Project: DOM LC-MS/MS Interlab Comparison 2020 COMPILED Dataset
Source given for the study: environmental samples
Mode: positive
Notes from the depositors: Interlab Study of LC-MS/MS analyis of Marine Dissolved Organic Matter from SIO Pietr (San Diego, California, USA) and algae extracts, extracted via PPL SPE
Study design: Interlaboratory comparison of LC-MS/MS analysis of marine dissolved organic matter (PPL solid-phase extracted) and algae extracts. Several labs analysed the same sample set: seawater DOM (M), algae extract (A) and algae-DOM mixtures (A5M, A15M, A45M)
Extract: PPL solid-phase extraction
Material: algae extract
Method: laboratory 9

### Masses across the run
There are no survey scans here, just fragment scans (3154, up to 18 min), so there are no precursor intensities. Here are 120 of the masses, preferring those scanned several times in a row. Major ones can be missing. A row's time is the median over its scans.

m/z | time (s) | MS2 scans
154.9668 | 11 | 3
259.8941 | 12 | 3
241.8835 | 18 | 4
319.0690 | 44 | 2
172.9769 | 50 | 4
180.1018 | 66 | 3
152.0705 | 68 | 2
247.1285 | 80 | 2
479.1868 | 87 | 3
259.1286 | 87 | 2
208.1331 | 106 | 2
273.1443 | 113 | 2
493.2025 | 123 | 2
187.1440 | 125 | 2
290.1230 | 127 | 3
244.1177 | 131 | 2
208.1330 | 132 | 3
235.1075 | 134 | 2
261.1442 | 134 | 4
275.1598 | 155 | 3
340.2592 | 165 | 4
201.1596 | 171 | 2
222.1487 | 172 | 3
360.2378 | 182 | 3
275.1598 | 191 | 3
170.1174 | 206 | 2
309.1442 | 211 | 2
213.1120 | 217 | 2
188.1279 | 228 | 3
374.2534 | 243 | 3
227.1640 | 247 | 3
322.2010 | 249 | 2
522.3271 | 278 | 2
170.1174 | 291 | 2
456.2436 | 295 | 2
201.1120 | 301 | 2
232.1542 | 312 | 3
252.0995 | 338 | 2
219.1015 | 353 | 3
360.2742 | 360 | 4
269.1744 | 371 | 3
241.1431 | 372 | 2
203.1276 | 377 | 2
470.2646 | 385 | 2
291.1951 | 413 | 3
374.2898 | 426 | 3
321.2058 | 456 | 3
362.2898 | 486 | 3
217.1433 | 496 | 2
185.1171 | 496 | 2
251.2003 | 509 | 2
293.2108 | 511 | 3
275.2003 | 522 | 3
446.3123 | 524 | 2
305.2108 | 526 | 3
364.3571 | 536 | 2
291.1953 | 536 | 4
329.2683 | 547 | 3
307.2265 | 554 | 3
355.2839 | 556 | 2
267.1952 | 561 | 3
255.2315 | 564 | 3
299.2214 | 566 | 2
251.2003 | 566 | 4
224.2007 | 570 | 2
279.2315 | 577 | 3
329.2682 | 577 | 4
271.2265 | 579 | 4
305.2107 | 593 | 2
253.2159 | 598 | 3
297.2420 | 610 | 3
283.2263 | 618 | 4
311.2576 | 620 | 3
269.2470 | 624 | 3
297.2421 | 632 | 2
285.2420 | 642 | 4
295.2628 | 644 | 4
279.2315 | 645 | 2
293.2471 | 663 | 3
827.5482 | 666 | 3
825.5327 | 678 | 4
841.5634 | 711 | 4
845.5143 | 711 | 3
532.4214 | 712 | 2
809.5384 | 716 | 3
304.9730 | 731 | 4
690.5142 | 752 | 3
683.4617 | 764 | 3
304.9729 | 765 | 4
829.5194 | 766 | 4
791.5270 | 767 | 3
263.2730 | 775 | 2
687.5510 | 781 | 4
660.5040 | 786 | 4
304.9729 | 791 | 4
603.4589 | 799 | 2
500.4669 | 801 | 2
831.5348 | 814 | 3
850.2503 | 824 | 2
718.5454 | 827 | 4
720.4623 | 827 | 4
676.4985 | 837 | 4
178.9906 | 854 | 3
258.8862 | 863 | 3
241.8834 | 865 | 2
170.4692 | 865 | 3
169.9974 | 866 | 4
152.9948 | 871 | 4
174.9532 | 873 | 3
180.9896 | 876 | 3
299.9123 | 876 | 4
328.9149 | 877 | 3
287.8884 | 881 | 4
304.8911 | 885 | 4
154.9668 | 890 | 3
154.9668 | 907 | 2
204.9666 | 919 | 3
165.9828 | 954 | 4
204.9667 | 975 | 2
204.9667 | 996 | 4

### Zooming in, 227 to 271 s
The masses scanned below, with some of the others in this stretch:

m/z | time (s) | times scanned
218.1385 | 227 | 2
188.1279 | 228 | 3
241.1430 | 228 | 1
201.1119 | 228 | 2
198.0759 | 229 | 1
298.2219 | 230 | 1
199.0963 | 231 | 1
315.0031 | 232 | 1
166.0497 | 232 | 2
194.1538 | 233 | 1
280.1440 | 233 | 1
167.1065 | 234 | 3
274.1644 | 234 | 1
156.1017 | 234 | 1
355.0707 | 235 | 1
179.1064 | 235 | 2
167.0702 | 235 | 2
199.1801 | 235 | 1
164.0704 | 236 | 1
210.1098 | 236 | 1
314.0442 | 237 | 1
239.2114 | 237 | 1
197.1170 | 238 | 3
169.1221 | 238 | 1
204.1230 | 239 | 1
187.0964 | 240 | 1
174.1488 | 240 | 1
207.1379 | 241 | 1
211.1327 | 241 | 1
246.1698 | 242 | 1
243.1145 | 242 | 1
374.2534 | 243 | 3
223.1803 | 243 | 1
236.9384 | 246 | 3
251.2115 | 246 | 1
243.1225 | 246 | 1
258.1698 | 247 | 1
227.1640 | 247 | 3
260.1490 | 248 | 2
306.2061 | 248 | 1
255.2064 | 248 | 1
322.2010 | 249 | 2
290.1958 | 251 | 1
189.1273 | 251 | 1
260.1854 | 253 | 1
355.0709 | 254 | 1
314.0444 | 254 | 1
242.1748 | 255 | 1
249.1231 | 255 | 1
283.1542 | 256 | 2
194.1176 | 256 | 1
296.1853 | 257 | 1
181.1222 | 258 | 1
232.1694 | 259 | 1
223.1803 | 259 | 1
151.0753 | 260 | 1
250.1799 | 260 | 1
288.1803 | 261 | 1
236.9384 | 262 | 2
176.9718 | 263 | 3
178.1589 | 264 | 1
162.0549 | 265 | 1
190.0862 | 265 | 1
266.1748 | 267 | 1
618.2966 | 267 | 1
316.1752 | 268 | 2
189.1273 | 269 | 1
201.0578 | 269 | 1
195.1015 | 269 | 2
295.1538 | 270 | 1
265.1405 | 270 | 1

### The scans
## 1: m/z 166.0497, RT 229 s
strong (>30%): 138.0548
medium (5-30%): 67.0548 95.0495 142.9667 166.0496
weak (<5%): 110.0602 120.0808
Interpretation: Ion formula C8H8NO3+; adduct and structure open. Estimated probability 0.99.
Annotated peaks:
  166.0496 = C8H8NO3+ precursor
  138.0548 = C7H8NO2+
  95.0495 = C6H7O+
  67.0548 = C5H7+

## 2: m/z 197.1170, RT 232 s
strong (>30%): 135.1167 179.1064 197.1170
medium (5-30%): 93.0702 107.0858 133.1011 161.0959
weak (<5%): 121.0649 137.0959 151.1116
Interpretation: C11H16O3, seen as [M+H]+. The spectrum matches Loliolide, CC1(C)CC(O)CC2(C)OC(=O)C=C12 (MSI level 2). Class: Organoheterocyclic compounds > Benzofurans.
Annotated peaks:
  197.1170 = C11H17O3+ precursor
  179.1064 = C11H15O2+
  161.0959 = C11H13O+
  151.1116 = C10H15O+
  137.0959 = C9H13O+
  135.1167 = C10H15+
  133.1011 = C10H13+
  121.0649 = C8H9O+
  107.0858 = C8H11+
  93.0702 = C7H9+

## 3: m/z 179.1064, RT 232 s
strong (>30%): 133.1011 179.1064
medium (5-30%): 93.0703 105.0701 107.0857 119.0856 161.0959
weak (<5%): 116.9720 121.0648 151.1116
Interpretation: Ion formula C11H15O2+; adduct and structure open. Estimated probability 1.00.
Annotated peaks:
  179.1064 = C11H15O2+ precursor
  161.0959 = C11H13O+
  151.1116 = C10H15O+
  133.1011 = C10H13+
  121.0648 = C8H9O+
  119.0856 = C9H11+
  107.0857 = C8H11+
  105.0701 = C8H9+
  93.0703 = C7H9+

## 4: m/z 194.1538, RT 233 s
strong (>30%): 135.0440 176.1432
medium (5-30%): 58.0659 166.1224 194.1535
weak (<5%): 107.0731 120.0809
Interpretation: C12H20NO+; most likely C12H19NO as [M+H]+. No structure assigned. Estimated probability 0.98. Likely class: Pyridines and derivatives.
Annotated peaks:
  194.1535 = C12H20NO+ precursor
  176.1432 = C12H18N+
  166.1224 = C10H16NO+
  58.0659 = C3H8N+

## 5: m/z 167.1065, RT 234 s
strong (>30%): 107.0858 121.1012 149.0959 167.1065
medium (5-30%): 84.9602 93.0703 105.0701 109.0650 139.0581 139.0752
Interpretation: Ion formula C10H15O2+; adduct and structure open. Estimated probability 1.00.
Annotated peaks:
  167.1065 = C10H15O2+ precursor
  149.0959 = C10H13O+
  139.0752 = C8H11O2+
  121.1012 = C9H13+
  109.0650 = C7H9O+
  107.0858 = C8H11+
  105.0701 = C8H9+
  93.0703 = C7H9+

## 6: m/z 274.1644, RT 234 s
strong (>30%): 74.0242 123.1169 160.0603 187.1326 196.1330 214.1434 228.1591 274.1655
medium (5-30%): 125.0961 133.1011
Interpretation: C13H24NO5+; most likely C13H23NO5 as [M+H]+. No structure assigned. Estimated probability 0.97.
Annotated peaks:
  274.1655 = C13H24NO5+ precursor
  228.1591 = C12H22NO3+
  214.1434 = C11H20NO3+
  196.1330 = C11H18NO2+
  187.1326 = C10H19O3+
  160.0603 = C6H10NO4+
  133.1011 = C10H13+
  125.0961 = C8H13O+
  123.1169 = C9H15+
  74.0242 = C2H4NO2+

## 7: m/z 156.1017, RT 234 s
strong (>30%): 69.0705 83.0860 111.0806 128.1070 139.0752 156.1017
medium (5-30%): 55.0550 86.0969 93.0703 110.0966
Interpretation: Ion formula C8H14NO2+; adduct and structure open. Estimated probability 1.00.
Annotated peaks:
  156.1017 = C8H14NO2+ precursor
  139.0752 = C8H11O2+
  128.1070 = C7H14NO+
  111.0806 = C7H11O+
  110.0966 = C7H12N+
  93.0703 = C7H9+
  86.0969 = C5H12N+
  83.0860 = C6H11+
  69.0705 = C5H9+
  55.0550 = C4H7+

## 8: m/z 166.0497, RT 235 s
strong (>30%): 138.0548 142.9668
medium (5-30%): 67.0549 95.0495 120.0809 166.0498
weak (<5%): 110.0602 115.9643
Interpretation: Ion formula C8H8NO3+; adduct and structure open. Estimated probability 0.99.
Annotated peaks:
  166.0498 = C8H8NO3+ precursor
  138.0548 = C7H8NO2+
  95.0495 = C6H7O+
  67.0549 = C5H7+

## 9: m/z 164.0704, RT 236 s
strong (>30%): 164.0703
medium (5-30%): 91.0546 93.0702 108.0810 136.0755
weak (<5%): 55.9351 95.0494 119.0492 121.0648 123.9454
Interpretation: Ion formula C9H10NO2+; adduct and structure open. Estimated probability 1.00.
Annotated peaks:
  164.0703 = C9H10NO2+ precursor
  136.0755 = C8H10NO+
  121.0648 = C8H9O+
  119.0492 = C8H7O+
  108.0810 = C7H10N+
  95.0494 = C6H7O+
  93.0702 = C7H9+
  91.0546 = C7H7+

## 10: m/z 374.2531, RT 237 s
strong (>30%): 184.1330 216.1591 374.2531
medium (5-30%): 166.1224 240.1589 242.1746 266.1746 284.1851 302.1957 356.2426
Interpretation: C19H36NO6+; most likely C19H35NO6 as [M+H]+. No structure assigned. Estimated probability 0.88.
Annotated peaks:
  374.2531 = C19H36NO6+ precursor
  302.1957 = C15H28NO5+
  242.1746 = C13H24NO3+
  240.1589 = C13H22NO3+
  216.1591 = C11H22NO3+
  184.1330 = C10H18NO2+
  166.1224 = C10H16NO+

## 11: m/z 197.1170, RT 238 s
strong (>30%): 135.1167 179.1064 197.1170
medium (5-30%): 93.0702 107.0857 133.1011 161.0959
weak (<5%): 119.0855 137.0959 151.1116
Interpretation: [M+H]+ of Loliolide (C11H16O3); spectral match. CC1(C)CC(O)CC2(C)OC(=O)C=C12 Isomers are not excluded. (Benzofurans).
Annotated peaks:
  197.1170 = C11H17O3+ precursor
  179.1064 = C11H15O2+
  161.0959 = C11H13O+
  151.1116 = C10H15O+
  137.0959 = C9H13O+
  135.1167 = C10H15+
  133.1011 = C10H13+
  119.0855 = C9H11+
  107.0857 = C8H11+
  93.0702 = C7H9+

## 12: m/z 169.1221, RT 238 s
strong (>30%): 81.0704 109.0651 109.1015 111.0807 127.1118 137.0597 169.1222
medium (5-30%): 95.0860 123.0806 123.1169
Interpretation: Ion formula C10H17O2+; adduct and structure open. Estimated probability 1.00.
Annotated peaks:
  169.1222 = C10H17O2+ precursor
  127.1118 = C8H15O+
  123.1169 = C9H15+
  123.0806 = C8H11O+
  111.0807 = C7H11O+
  109.1015 = C8H13+
  109.0651 = C7H9O+
  95.0860 = C7H11+
  81.0704 = C6H9+

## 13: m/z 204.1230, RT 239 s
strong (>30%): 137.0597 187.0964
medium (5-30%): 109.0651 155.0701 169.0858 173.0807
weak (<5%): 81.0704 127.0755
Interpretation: Ion formula C9H18NO4+; adduct and structure open. Estimated probability 1.00.
Annotated peaks:
  187.0964 = C9H15O4+
  173.0807 = C8H13O4+
  169.0858 = C9H13O3+
  155.0701 = C8H11O3+
  137.0597 = C8H9O2+
  109.0651 = C7H9O+

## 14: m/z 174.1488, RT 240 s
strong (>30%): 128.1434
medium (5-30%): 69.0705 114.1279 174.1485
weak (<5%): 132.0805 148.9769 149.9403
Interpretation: C9H20NO2+; most likely C9H19NO2 as [M+H]+. No structure assigned. Estimated probability 0.97. Likely class: Carboxylic acids and derivatives.
Annotated peaks:
  174.1485 = C9H20NO2+ precursor
  128.1434 = C8H18N+
  114.1279 = C7H16N+
  69.0705 = C5H9+

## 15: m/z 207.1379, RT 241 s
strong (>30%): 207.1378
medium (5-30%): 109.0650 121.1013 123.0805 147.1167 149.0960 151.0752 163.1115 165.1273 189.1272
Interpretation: Ion formula C13H19O2+; adduct and structure open. Estimated probability 1.00.
Annotated peaks:
  207.1378 = C13H19O2+ precursor
  189.1272 = C13H17O+
  165.1273 = C11H17O+
  163.1115 = C11H15O+
  151.0752 = C9H11O2+
  149.0960 = C10H13O+
  147.1167 = C11H15+
  123.0805 = C8H11O+
  121.1013 = C9H13+
  109.0650 = C7H9O+

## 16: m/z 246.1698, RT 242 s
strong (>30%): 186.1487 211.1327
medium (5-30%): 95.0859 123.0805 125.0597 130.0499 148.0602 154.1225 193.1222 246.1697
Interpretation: Ion formula C12H24NO4+; adduct and structure open. Estimated probability 1.00.
Annotated peaks:
  246.1697 = C12H24NO4+ precursor
  211.1327 = C12H19O3+
  193.1222 = C12H17O2+
  186.1487 = C10H20NO2+
  154.1225 = C9H16NO+
  148.0602 = C5H10NO4+
  130.0499 = C5H8NO3+
  125.0597 = C7H9O2+
  123.0805 = C8H11O+
  95.0859 = C7H11+

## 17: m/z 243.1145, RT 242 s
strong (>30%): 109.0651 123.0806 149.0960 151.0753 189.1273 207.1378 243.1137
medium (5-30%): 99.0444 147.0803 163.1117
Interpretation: Best ion formula, uncertain: C13H20ClO2+. The call may need more than this one scan. Estimated probability 0.66.
Annotated peaks:
  243.1137 = C13H20ClO2+ precursor
  207.1378 = C13H19O2+
  189.1273 = C13H17O+
  163.1117 = C11H15O+
  151.0753 = C9H11O2+
  149.0960 = C10H13O+
  147.0803 = C10H11O+
  123.0806 = C8H11O+
  109.0651 = C7H9O+
  99.0444 = C5H7O2+

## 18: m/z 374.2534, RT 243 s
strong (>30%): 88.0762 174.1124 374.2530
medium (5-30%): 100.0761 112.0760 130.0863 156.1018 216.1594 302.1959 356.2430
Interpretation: C19H36NO6+; most likely C19H35NO6 as [M+H]+. No structure assigned. Estimated probability 0.82.
Annotated peaks:
  374.2530 = C19H36NO6+ precursor
  356.2430 = C19H34NO5+
  302.1959 = C15H28NO5+
  216.1594 = C11H22NO3+
  174.1124 = C8H16NO3+
  156.1018 = C8H14NO2+
  130.0863 = C6H12NO2+
  112.0760 = C6H10NO+
  100.0761 = C5H10NO+
  88.0762 = C4H10NO+

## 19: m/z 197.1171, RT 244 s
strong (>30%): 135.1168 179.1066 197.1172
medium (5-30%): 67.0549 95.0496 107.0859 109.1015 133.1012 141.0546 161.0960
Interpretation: Loliolide, C11H16O3, [M+H]+, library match (level 2). SMILES CC1(C)CC(O)CC2(C)OC(=O)C=C12 Regioisomers cannot be ruled out by MS2. Compound class: Benzofurans.
Annotated peaks:
  197.1172 = C11H17O3+ precursor
  179.1066 = C11H15O2+
  161.0960 = C11H13O+
  135.1168 = C10H15+
  133.1012 = C10H13+
  109.1015 = C8H13+
  107.0859 = C8H11+
  95.0496 = C6H7O+

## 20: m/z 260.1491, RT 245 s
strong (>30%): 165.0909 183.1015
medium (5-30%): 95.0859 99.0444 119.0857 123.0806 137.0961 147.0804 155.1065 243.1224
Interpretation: Ion formula C12H22NO5+; adduct and structure open. Estimated probability 1.00.
Annotated peaks:
  243.1224 = C12H19O5+
  183.1015 = C10H15O3+
  165.0909 = C10H13O2+
  155.1065 = C9H15O2+
  147.0804 = C10H11O+
  137.0961 = C9H13O+
  123.0806 = C8H11O+
  119.0857 = C9H11+
  99.0444 = C5H7O2+
  95.0859 = C7H11+

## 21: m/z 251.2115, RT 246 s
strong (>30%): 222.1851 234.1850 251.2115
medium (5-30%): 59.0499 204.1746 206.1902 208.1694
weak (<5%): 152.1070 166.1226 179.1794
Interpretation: Ion formula C15H27N2O+; adduct and structure open. Estimated probability 0.95.
Annotated peaks:
  251.2115 = C15H27N2O+ precursor
  234.1850 = C15H24NO+
  222.1851 = C14H24NO+
  208.1694 = C13H22NO+
  206.1902 = C14H24N+
  204.1746 = C14H22N+
  166.1226 = C10H16NO+
  152.1070 = C9H14NO+
  59.0499 = C3H7O+

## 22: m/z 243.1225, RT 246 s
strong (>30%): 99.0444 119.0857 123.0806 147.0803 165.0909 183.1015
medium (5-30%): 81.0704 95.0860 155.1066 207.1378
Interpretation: C12H19O5+; most likely C12H18O5 as [M+H]+. No structure assigned. Estimated probability 0.87.
Annotated peaks:
  183.1015 = C10H15O3+
  165.0909 = C10H13O2+
  155.1066 = C9H15O2+
  147.0803 = C10H11O+
  123.0806 = C8H11O+
  119.0857 = C9H11+
  99.0444 = C5H7O2+
  95.0860 = C7H11+
  81.0704 = C6H9+

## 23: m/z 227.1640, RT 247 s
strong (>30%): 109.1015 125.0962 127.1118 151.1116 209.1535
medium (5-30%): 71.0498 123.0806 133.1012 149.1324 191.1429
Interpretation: C13H23O3+; most likely C13H22O3 as [M+H]+. No structure assigned. Estimated probability 0.89.
Chance of each structure for C13H22O3 [M+H]+:
  6,6-dimethyl-2,5,10-undecanetrione, CC(=O)CCCC(C)(C)C(=O)CCC(C)=O, p=19%
  none of these, p=81%
Annotated peaks:
  209.1535 = C13H21O2+
  191.1429 = C13H19O+
  151.1116 = C10H15O+
  149.1324 = C11H17+
  133.1012 = C10H13+
  127.1118 = C8H15O+
  125.0962 = C8H13O+
  123.0806 = C8H11O+
  109.1015 = C8H13+
  71.0498 = C4H7O+

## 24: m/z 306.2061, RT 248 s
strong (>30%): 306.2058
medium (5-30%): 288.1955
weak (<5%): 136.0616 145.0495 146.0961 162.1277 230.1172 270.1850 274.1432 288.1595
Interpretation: Ion formula C18H28NO3+; adduct and structure open. Estimated probability 1.00.
Annotated peaks:
  306.2058 = C18H28NO3+ precursor
  288.1955 = C18H26NO2+
  270.1850 = C18H24NO+
  162.1277 = C11H16N+
  146.0961 = C10H12N+

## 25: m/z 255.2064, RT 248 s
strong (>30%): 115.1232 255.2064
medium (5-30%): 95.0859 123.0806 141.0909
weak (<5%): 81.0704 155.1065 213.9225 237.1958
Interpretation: Ion formula C14H27N2O2+; adduct and structure open. Estimated probability 0.99.
Annotated peaks:
  255.2064 = C14H27N2O2+ precursor
  141.0909 = C8H13O2+
  123.0806 = C8H11O+
  115.1232 = C6H15N2+
  95.0859 = C7H11+

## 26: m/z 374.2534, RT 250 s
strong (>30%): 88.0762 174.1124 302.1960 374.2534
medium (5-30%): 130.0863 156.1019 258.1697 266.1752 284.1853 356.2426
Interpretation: C19H36NO6+; most likely C19H35NO6 as [M+H]+. No structure assigned. Estimated probability 0.82.
Annotated peaks:
  374.2534 = C19H36NO6+ precursor
  302.1960 = C15H28NO5+
  284.1853 = C15H26NO4+
  258.1697 = C13H24NO4+
  174.1124 = C8H16NO3+
  156.1019 = C8H14NO2+
  130.0863 = C6H12NO2+
  88.0762 = C4H10NO+

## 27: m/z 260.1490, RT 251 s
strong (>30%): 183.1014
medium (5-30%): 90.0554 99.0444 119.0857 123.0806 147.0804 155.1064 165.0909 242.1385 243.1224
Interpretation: Comes out with scan 22, and together they fit one molecule, C12H18O5, as [M+H]+ there and [M+NH4]+ here. That would make the ion C12H22NO5+.
Annotated peaks:
  243.1224 = C12H19O5+
  242.1385 = C12H20NO4+
  183.1014 = C10H15O3+
  165.0909 = C10H13O2+
  155.1064 = C9H15O2+
  147.0804 = C10H11O+
  123.0806 = C8H11O+
  119.0857 = C9H11+
  99.0444 = C5H7O2+

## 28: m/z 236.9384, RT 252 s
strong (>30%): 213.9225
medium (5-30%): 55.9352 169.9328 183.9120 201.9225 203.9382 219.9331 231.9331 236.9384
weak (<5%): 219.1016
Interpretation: Likely inorganic or metal-containing ion. Estimated probability 0.80.

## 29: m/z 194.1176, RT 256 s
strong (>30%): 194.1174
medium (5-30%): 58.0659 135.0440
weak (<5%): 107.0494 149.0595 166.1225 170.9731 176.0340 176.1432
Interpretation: C11H16NO2+; most likely C11H16NO2 as [M]+. No structure assigned. Estimated probability 0.87.
Chance of each structure for C11H16NO2 [M]+:
  (4-carboxyphenyl)methyl-trimethylazanium, C[N+](C)(C)Cc1ccc(C(=O)O)cc1, p=53%
  (3-carboxyphenyl)methyl-trimethylazanium, C[N+](C)(C)Cc1cccc(C(=O)O)c1, p=6%
  none of these, p=41%
Annotated peaks:
  194.1174 = C11H16NO2+ precursor
  166.1225 = C10H16NO+
  135.0440 = C8H7O2+
  58.0659 = C3H8N+

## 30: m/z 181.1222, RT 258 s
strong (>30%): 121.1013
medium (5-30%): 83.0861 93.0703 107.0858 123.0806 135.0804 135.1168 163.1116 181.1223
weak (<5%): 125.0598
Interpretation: Ion formula C11H17O2+; adduct and structure open. This scan alone may not settle the call. Estimated probability 0.98.
Annotated peaks:
  181.1223 = C11H17O2+ precursor
  163.1116 = C11H15O+
  135.1168 = C10H15+
  135.0804 = C9H11O+
  125.0598 = C7H9O2+
  123.0806 = C8H11O+
  121.1013 = C9H13+
  107.0858 = C8H11+
  93.0703 = C7H9+
  83.0861 = C6H11+

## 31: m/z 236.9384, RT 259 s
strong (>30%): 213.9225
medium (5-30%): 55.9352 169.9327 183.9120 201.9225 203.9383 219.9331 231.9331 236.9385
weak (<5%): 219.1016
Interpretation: Likely inorganic or metal-containing ion. Estimated probability 0.80.

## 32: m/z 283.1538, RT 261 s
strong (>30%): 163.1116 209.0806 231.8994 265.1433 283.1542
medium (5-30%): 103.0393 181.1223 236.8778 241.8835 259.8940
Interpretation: C15H23O5+; most likely C15H22O5 as [M+H]+. No structure assigned. Estimated probability 0.90.
Chance of each structure for C15H22O5 [M+H]+:
  artemisinin, CC1CCC2C(C)C(=O)OC3OC4(C)CCC1C32OO4, p=25%
  CC1CCC2C(C)C(=O)OC23C2OOC(C)(CCC13)O2, p=9%
  CC1CCC23OOC(C)(O2)C2OC3(C1)C(C)C(=O)C2C, p=6%
  Pleurospiroketal E, CC1=C2CCC(C)(O)C(O)C2OC12OC(C)(C)CC2=O, p=6%
  none of these, p=54%
Annotated peaks:
  283.1542 = C15H23O5+ precursor
  265.1433 = C15H21O4+
  209.0806 = C11H13O4+
  181.1223 = C11H17O2+
  163.1116 = C11H15O+
  103.0393 = C4H7O3+

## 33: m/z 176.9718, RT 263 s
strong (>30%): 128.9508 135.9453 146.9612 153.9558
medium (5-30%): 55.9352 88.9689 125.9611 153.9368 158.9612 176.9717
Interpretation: Likely inorganic or metal-containing ion. Estimated probability 0.80.

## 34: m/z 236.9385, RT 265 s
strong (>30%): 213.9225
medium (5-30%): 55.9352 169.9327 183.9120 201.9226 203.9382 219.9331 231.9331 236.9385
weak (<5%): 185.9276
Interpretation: Likely inorganic or metal-containing ion. Estimated probability 0.80.

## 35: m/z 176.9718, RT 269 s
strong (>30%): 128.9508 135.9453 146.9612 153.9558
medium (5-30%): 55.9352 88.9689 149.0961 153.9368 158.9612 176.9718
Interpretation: Likely inorganic or metal-containing ion. Estimated probability 0.80.

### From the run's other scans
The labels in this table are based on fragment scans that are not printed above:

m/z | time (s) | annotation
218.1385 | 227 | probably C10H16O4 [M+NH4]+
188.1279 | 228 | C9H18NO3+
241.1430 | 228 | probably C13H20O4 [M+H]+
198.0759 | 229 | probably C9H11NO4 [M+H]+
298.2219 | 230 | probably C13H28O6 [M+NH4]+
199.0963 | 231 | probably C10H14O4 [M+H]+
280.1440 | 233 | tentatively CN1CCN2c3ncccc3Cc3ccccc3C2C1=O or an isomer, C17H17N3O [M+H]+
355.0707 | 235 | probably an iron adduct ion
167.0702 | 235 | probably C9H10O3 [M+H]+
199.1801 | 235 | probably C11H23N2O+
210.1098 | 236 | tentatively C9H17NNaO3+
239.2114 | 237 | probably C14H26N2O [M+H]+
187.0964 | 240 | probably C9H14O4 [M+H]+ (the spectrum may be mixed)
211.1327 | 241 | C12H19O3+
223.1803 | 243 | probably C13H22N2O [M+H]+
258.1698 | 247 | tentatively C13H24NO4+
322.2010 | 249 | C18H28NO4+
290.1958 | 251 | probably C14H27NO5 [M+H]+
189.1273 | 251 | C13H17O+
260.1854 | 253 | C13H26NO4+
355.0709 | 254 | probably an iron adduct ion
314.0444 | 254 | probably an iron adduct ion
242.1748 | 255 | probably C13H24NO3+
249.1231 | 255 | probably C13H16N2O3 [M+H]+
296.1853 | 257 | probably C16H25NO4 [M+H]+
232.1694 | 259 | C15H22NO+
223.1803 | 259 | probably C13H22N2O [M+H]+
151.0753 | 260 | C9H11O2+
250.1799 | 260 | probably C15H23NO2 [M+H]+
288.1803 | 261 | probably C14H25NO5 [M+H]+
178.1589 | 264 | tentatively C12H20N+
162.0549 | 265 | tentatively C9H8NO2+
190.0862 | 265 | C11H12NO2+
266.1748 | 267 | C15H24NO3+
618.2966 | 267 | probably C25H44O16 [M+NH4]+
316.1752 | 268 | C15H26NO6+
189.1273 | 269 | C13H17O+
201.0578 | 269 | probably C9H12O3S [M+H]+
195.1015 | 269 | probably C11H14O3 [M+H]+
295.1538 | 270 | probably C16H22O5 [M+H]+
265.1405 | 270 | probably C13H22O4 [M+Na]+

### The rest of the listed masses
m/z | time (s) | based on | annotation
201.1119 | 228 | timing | probably [M+H]+ of the molecule that gives 218.1385 (C10H16O4)
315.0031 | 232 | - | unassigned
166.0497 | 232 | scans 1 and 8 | C8H8NO3+
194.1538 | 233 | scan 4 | probably C12H19NO [M+H]+
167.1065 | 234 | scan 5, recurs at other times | C10H15O2+ (perhaps background, or a peak's tail)
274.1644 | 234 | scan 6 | probably C13H23NO5 [M+H]+
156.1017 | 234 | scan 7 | C8H14NO2+
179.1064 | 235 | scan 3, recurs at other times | C11H15O2+ (perhaps background, or a peak's tail)
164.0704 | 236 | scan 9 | C9H10NO2+
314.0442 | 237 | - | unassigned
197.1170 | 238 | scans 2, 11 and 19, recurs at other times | putatively Loliolide, C11H16O3 [M+H]+ (perhaps background, or a peak's tail)
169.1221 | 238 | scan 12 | C10H17O2+
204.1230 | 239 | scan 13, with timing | probably [M+NH4]+ of the molecule that gives 187.0964 (C9H14O4)
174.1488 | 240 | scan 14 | probably C9H19NO2 [M+H]+
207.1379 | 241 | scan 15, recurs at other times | C13H19O2+ (perhaps background, or a peak's tail)
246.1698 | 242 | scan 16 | C12H24NO4+
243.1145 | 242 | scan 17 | tentatively C13H20ClO2+
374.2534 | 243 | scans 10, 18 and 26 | probably C19H35NO6 [M+H]+
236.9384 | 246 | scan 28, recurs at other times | probably an inorganic or metal-containing ion (perhaps background, or a peak's tail)
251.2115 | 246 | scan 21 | C15H27N2O+
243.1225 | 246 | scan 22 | probably C12H18O5 [M+H]+
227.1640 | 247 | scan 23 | probably C13H22O3 [M+H]+
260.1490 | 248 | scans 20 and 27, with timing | probably [M+NH4]+ of the molecule that gives 243.1225 (C12H18O5)
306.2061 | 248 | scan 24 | C18H28NO3+
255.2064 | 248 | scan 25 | C14H27N2O2+
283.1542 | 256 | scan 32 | probably C15H22O5 [M+H]+
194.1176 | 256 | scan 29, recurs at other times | probably C11H16NO2 [M]+ (perhaps background, or a peak's tail)
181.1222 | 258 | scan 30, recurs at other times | probably C11H17O2+ (perhaps background, or a peak's tail)
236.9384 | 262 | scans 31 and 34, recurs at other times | probably an inorganic or metal-containing ion (perhaps background, or a peak's tail)
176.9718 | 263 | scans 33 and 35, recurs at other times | probably an inorganic or metal-containing ion (perhaps background, or a peak's tail)

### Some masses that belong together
- At 227 s, 2 masses probably come from one molecule, C10H16O4: 218.1385 [M+NH4]+ and 201.1119 [M+H]+.
- At 240 s, 2 masses probably come from one molecule, C9H14O4: 187.0964 [M+H]+ and 204.1230 [M+NH4]+.
- At 246 s, 2 masses probably come from one molecule, C12H18O5: 243.1225 [M+H]+ and 260.1490 [M+NH4]+.